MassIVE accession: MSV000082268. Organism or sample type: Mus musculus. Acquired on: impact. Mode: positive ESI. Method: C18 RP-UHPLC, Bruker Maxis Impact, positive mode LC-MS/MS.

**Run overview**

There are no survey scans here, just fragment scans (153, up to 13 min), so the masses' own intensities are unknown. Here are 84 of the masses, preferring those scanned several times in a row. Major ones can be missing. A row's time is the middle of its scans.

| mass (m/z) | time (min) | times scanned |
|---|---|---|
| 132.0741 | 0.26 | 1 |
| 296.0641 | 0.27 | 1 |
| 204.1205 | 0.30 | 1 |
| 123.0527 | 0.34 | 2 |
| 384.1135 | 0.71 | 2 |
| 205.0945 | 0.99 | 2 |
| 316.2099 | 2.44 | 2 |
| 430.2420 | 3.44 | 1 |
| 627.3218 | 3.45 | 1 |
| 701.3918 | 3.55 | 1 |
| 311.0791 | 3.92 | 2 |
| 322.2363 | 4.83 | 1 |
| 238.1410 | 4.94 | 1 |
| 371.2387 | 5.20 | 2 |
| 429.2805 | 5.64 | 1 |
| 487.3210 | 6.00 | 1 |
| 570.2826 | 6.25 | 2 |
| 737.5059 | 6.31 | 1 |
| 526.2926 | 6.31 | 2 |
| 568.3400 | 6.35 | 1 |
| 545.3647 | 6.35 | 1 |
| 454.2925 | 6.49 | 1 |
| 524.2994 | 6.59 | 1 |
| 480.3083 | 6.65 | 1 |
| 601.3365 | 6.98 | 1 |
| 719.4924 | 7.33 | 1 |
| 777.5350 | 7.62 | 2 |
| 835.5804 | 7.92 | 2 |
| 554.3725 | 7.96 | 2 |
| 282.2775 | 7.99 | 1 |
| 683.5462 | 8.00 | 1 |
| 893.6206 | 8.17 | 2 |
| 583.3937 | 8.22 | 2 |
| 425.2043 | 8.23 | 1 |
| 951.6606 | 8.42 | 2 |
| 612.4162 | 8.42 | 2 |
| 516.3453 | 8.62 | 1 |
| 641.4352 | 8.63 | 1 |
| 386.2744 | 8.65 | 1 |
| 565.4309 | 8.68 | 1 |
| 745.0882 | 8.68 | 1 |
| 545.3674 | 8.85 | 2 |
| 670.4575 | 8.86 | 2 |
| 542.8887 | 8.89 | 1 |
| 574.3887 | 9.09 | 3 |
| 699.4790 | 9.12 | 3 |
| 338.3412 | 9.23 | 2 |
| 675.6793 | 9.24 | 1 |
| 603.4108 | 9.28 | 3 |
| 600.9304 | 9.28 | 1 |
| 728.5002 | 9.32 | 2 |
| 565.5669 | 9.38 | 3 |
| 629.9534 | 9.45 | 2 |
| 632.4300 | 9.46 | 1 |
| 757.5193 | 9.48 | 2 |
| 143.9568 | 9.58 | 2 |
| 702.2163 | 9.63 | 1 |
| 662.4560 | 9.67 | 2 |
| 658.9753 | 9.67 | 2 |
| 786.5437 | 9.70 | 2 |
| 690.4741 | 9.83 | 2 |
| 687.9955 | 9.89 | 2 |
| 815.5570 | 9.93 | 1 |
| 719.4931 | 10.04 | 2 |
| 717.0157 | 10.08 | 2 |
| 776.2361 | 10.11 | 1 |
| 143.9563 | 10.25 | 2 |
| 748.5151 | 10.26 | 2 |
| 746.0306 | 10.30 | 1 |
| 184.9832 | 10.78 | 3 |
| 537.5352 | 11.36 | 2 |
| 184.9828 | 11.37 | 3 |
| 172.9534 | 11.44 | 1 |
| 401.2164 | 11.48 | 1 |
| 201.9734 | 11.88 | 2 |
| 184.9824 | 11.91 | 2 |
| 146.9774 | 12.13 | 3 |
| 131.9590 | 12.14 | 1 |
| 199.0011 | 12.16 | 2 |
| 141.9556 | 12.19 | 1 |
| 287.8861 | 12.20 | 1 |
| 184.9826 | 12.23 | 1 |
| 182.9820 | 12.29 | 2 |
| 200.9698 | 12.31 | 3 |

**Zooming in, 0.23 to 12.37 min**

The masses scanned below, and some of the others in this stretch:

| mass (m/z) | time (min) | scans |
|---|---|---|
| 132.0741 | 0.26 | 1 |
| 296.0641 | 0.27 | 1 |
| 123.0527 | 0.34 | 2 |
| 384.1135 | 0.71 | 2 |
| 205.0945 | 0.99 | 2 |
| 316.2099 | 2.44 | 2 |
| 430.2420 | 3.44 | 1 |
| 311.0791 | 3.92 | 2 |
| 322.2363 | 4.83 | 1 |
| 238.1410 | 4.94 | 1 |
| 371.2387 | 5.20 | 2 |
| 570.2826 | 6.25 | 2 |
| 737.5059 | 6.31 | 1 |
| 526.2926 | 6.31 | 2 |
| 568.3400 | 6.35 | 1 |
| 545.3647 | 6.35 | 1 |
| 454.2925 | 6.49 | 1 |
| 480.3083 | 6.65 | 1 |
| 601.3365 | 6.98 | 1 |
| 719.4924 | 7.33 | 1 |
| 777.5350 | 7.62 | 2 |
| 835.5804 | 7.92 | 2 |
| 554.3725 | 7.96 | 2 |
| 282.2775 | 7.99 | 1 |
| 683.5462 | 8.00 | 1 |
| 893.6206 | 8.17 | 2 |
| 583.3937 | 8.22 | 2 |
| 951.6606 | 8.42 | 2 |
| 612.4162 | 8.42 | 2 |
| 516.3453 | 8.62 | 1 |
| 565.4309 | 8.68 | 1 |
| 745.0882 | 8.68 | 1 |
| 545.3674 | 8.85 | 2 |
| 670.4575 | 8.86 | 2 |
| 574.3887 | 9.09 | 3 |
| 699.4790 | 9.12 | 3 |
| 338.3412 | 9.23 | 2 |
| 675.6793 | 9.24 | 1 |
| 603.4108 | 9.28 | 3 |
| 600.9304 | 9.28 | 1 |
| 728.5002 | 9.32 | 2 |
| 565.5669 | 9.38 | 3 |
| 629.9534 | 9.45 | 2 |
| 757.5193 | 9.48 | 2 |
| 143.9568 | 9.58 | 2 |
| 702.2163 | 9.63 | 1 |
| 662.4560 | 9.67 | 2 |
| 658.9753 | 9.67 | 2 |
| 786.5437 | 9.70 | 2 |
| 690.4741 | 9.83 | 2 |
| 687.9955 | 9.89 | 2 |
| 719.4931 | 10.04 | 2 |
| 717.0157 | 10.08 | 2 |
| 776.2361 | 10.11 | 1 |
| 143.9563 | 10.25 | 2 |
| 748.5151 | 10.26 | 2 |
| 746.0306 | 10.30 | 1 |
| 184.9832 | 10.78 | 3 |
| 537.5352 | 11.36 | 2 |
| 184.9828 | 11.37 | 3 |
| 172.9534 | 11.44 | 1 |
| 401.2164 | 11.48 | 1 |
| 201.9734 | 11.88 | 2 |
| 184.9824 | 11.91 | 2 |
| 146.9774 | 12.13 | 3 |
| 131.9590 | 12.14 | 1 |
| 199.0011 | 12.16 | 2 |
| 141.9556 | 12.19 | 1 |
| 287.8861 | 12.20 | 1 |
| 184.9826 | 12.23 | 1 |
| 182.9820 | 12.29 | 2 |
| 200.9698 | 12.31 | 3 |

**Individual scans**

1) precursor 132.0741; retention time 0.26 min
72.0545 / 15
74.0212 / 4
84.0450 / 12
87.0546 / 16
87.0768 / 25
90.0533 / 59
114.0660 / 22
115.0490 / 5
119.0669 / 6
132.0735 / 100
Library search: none. No formula scored well. Fragments with one fitting formula: 115.0490 C4H7N2O2+, 87.0546 C3H7N2O+, 72.0545 C2H6N3+.

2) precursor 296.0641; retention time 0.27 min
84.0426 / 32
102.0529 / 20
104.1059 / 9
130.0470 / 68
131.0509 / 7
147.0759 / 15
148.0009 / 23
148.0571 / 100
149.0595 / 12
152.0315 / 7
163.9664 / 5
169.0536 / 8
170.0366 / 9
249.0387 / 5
Tentative composition C8H20KNO6P+. This scan alone may not settle the call.

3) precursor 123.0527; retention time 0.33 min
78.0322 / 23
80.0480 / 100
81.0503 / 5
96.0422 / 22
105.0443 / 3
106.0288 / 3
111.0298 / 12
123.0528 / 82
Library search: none. Formula candidates: C4H8N2NaO+ 0.10. Losses from the precursor: HCN to 96.0422, CH3NO to 78.0322.

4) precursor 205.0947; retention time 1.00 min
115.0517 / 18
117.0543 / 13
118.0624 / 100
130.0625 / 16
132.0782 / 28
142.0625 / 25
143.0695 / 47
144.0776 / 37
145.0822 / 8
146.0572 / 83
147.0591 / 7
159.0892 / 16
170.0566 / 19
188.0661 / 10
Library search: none. No formula scored well. Losses from the precursor: H2O + NH3 to 170.0566, CH2O2 to 159.0892, C2H5NO2 to 130.0625.

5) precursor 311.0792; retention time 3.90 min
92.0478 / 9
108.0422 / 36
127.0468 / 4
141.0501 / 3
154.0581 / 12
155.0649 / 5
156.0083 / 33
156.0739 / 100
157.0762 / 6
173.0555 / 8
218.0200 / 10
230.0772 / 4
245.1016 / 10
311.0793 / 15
[M+H]+ of C12H14N4O4S, probably Sulfadimethoxine, COc1cc(NS(=O)(=O)c2ccc(N)cc2)nc(OC)n1. Some main peaks are unassigned, so the spectrum may be mixed.

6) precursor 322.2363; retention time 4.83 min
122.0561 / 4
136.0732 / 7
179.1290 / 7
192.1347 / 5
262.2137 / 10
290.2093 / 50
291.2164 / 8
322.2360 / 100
[M+H]+ of C19H31NO3; a weak lead is methyl 12-(5-hydroxy-6-methyl-2-pyridinyl)dodecanoate, COC(=O)CCCCCCCCCCCc1ccc(O)c(C)n1 or something close to it. (p = 0.51).
Peaks:
  322.2360 = C19H32NO3+ precursor
  291.2164 = C18H29NO2+•
  290.2093 = C18H28NO2+
  179.1290 = C11H17NO+•
Structure candidates for C19H31NO3 [M+H]+, most likely first:
  methyl 12-(5-hydroxy-6-methyl-2-pyridinyl)dodecanoate, COC(=O)CCCCCCCCCCCc1ccc(O)c(C)n1: 27%
  not listed: 73%

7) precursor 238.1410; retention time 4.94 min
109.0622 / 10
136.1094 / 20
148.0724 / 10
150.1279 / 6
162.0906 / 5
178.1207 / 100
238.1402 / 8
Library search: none. No formula scored well. Losses from the precursor: C2H4O2 to 178.1207.

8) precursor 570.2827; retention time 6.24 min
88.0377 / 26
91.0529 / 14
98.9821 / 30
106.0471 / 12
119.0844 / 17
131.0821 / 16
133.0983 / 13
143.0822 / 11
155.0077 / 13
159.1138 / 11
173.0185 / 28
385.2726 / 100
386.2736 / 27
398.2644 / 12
Ion formula C28H45NO9P+; adduct and structure open. This scan alone may not settle the call.

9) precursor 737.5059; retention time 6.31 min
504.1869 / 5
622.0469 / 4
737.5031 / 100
Ion formula C36H74NaO13+; adduct and structure open. This ion alone may not settle the call.

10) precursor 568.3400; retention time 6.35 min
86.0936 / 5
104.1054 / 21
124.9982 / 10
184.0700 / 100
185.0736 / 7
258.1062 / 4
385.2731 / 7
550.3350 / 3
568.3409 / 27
Tentative composition C28H52NNaO7P+. This ion alone may not settle the call. (p = 0.62)

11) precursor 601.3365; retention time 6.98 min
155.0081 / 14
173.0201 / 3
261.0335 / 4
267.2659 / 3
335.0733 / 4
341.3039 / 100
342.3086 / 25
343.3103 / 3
Tentative composition C27H54O12P+. This ion alone may not settle the call. (p = 0.60).
Peaks:
  341.3039 = C21H41O3+
  335.0733 = C9H20O11P+

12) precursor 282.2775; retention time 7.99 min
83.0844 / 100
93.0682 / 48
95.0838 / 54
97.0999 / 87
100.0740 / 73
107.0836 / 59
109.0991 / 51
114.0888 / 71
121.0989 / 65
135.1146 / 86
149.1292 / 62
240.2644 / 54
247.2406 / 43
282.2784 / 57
Ion formula C18H36NO+; adduct and structure open. This scan alone may not settle the call. Some main peaks are unassigned, so the spectrum may be mixed.

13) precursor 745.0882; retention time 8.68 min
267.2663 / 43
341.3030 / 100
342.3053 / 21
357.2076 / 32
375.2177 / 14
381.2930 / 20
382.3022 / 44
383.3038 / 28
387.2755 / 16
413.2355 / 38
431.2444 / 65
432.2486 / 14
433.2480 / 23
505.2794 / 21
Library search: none. No formula scored well.

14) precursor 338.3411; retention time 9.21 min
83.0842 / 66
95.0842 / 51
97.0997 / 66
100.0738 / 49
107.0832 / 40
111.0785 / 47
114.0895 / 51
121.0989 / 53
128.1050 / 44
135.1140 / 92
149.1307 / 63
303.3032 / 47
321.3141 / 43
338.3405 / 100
Ion formula C22H44NO+; adduct and structure open. This scan alone may not settle the call. Some main peaks are unassigned, so the spectrum may be mixed.

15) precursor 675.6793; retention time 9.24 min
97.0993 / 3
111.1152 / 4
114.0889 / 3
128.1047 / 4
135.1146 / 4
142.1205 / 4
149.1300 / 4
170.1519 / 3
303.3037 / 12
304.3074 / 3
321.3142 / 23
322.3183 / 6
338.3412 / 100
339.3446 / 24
Ion formula C44H87N2O2+; adduct and structure open. This scan alone may not settle the call. (p = 0.94).
Peaks:
  338.3412 = C22H44NO+
  321.3142 = C22H41O+
  303.3037 = C22H39+

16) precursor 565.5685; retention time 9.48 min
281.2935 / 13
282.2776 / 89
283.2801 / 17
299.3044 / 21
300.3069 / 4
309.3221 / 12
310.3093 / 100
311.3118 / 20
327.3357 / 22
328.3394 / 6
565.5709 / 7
[M+H]+ of C36H72N2O2; probably N-[2-(hexadecanoylamino)ethyl]octadecanamide, CCCCCCCCCCCCCCCCCC(=O)NCCNC(=O)CCCCCCCCCCCCCCC or a near isomer. (p = 0.73). Likely class: Fatty Acyls.
Peaks:
  565.5709 = C36H73N2O2+ precursor
  327.3357 = C20H43N2O+
  310.3093 = C20H40NO+
  299.3044 = C18H39N2O+
  282.2776 = C18H36NO+
  281.2935 = C18H37N2+

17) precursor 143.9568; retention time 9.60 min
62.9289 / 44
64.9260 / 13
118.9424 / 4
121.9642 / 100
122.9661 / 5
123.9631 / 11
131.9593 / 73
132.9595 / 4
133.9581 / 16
Reads as inorganic or metal-containing ion. (p = 0.80)

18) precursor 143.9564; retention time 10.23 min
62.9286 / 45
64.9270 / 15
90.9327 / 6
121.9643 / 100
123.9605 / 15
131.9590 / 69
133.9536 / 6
Reads as inorganic or metal-containing ion. (p = 0.80)

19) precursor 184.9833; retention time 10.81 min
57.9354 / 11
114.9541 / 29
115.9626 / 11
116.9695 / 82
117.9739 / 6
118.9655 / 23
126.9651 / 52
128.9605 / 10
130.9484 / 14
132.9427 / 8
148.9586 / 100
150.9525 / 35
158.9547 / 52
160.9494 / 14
Reads as inorganic or metal-containing ion. (p = 0.80)

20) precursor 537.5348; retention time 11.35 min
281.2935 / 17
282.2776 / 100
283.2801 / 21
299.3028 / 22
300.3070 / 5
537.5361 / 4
[M+H]+ of C34H68N2O2; a weak lead is N-[2-(hexadecanoylamino)ethyl]hexadecanamide, CCCCCCCCCCCCCCCC(=O)NCCNC(=O)CCCCCCCCCCCCCCC or something close to it. (p = 0.68). Likely class: Fatty Acyls.
Peaks:
  537.5361 = C34H69N2O2+ precursor
  299.3028 = C18H39N2O+
  282.2776 = C18H36NO+
  281.2935 = C18H37N2+

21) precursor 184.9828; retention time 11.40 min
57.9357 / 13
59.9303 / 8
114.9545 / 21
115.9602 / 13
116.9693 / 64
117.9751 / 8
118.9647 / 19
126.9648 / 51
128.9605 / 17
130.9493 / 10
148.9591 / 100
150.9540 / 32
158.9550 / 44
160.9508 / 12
Reads as inorganic or metal-containing ion. (p = 0.80)

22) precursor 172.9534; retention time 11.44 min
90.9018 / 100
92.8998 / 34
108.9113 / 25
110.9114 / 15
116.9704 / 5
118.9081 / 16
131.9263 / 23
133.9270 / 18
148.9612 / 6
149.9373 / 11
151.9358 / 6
Reads as inorganic or metal-containing ion. (p = 0.80)

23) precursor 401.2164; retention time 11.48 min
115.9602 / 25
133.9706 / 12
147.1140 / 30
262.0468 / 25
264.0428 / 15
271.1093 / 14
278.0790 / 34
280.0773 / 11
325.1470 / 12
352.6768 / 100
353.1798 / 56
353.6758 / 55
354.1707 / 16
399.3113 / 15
Reads as metal adduct ion. (p = 0.53)

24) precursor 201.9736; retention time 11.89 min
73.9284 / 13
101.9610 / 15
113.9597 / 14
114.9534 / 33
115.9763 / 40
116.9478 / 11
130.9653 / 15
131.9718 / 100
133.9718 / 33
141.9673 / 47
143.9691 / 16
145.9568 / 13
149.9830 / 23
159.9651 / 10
Reads as inorganic or metal-containing ion. (p = 0.80)

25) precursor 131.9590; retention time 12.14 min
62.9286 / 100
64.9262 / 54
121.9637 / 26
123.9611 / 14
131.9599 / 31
Reads as inorganic or metal-containing ion. (p = 0.80)

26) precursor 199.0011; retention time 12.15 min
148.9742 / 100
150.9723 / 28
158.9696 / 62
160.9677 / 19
Reads as inorganic or metal-containing ion. (p = 0.80)

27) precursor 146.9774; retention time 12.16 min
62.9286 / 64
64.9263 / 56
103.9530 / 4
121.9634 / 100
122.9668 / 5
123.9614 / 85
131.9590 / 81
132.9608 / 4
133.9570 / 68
Reads as inorganic or metal-containing ion. (p = 0.80)

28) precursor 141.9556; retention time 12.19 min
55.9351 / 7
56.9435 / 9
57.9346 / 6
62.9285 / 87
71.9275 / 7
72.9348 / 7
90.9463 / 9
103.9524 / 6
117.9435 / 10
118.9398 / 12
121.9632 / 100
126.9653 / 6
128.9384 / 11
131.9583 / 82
Reads as inorganic or metal-containing ion. (p = 0.80)

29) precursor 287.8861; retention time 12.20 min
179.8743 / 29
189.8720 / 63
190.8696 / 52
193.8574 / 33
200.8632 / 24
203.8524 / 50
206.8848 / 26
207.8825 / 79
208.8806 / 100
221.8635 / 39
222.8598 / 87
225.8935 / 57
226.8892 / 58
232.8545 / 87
Reads as inorganic or metal-containing ion. (p = 0.80)

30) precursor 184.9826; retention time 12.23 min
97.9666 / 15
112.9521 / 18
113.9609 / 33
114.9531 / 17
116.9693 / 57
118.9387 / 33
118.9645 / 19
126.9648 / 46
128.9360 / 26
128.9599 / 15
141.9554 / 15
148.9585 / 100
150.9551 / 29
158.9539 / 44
Reads as inorganic or metal-containing ion. (p = 0.80)

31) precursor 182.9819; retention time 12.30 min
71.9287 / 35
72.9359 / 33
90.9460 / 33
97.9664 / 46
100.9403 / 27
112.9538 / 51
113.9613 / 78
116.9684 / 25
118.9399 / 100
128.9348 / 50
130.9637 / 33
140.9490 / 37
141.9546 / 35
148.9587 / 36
Reads as inorganic or metal-containing ion. (p = 0.80)

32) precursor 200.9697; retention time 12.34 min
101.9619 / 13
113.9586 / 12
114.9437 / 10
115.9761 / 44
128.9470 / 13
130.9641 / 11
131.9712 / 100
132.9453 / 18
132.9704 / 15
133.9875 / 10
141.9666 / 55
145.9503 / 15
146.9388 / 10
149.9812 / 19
Reads as inorganic or metal-containing ion. (p = 0.80)

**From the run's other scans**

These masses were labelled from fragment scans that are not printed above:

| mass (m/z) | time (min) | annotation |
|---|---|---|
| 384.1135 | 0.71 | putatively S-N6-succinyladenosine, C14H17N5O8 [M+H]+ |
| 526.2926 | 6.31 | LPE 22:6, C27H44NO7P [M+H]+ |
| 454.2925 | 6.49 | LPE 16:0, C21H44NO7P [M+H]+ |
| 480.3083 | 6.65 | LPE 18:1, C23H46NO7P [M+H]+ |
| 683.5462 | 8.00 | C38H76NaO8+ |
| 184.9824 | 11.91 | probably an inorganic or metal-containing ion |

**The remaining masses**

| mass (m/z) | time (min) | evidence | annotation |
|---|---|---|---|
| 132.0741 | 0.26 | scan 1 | no label |
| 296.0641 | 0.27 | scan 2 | tentatively C8H20KNO6P+ |
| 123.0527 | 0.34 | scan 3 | no label |
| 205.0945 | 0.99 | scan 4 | no label |
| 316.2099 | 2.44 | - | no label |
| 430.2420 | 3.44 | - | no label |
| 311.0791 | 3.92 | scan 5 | likely Sulfadimethoxine, C12H14N4O4S [M+H]+ (the spectrum may be mixed), often an added standard |
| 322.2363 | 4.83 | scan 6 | tentatively methyl 12-(5-hydroxy-6-methyl-2-pyridinyl)dodecanoate or an isomer, C19H31NO3 [M+H]+ |
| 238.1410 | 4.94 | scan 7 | no label |
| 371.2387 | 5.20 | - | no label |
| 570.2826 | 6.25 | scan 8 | probably C28H45NO9P+ |
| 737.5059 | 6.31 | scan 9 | probably C36H74NaO13+ |
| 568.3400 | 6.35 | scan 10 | tentatively C28H52NNaO7P+ |
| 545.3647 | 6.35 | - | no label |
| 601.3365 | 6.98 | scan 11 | tentatively C27H54O12P+ |
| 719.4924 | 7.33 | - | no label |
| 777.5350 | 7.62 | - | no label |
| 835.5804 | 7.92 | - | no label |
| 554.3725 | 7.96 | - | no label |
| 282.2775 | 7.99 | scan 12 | probably C18H36NO+ (the spectrum may be mixed) |
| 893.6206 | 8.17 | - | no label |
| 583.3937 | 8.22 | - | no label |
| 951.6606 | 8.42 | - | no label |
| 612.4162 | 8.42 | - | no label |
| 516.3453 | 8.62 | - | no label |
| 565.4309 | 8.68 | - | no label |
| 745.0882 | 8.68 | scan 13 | no label |
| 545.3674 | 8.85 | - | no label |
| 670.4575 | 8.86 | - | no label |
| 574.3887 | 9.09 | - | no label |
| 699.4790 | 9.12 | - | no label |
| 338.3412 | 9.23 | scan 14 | probably C22H44NO+ (the spectrum may be mixed) |
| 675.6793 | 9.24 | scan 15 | probably C44H87N2O2+ |
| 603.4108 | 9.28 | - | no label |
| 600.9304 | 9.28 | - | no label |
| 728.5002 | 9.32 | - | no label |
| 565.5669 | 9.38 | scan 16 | likely N-[2-(hexadecanoylamino)ethyl]octadecanamide or an isomer, C36H72N2O2 [M+H]+, usually a lab contaminant |
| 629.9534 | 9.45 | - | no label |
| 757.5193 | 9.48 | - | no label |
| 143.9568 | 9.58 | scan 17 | probably an inorganic or metal-containing ion |
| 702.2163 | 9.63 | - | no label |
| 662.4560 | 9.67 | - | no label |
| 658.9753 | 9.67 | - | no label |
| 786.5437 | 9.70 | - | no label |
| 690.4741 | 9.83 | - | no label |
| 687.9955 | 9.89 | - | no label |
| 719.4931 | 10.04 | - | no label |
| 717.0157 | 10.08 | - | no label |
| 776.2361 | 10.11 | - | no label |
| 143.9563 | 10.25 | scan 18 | probably an inorganic or metal-containing ion |
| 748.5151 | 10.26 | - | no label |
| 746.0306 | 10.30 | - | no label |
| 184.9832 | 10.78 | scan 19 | probably an inorganic or metal-containing ion |
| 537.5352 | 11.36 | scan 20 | tentatively N-[2-(hexadecanoylamino)ethyl]hexadecanamide or an isomer, C34H68N2O2 [M+H]+, usually a lab contaminant |
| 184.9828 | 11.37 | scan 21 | probably an inorganic or metal-containing ion |
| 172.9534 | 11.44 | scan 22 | probably an inorganic or metal-containing ion |
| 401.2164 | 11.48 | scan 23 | probably a metal adduct ion |
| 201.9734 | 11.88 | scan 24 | probably an inorganic or metal-containing ion |
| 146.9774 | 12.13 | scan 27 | probably an inorganic or metal-containing ion |
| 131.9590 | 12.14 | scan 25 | probably an inorganic or metal-containing ion |
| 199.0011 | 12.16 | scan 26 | probably an inorganic or metal-containing ion |
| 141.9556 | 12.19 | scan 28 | probably an inorganic or metal-containing ion |
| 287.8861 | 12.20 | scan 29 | probably an inorganic or metal-containing ion |
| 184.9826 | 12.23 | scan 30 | probably an inorganic or metal-containing ion |
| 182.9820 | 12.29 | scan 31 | probably an inorganic or metal-containing ion |
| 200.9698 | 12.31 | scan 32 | probably an inorganic or metal-containing ion |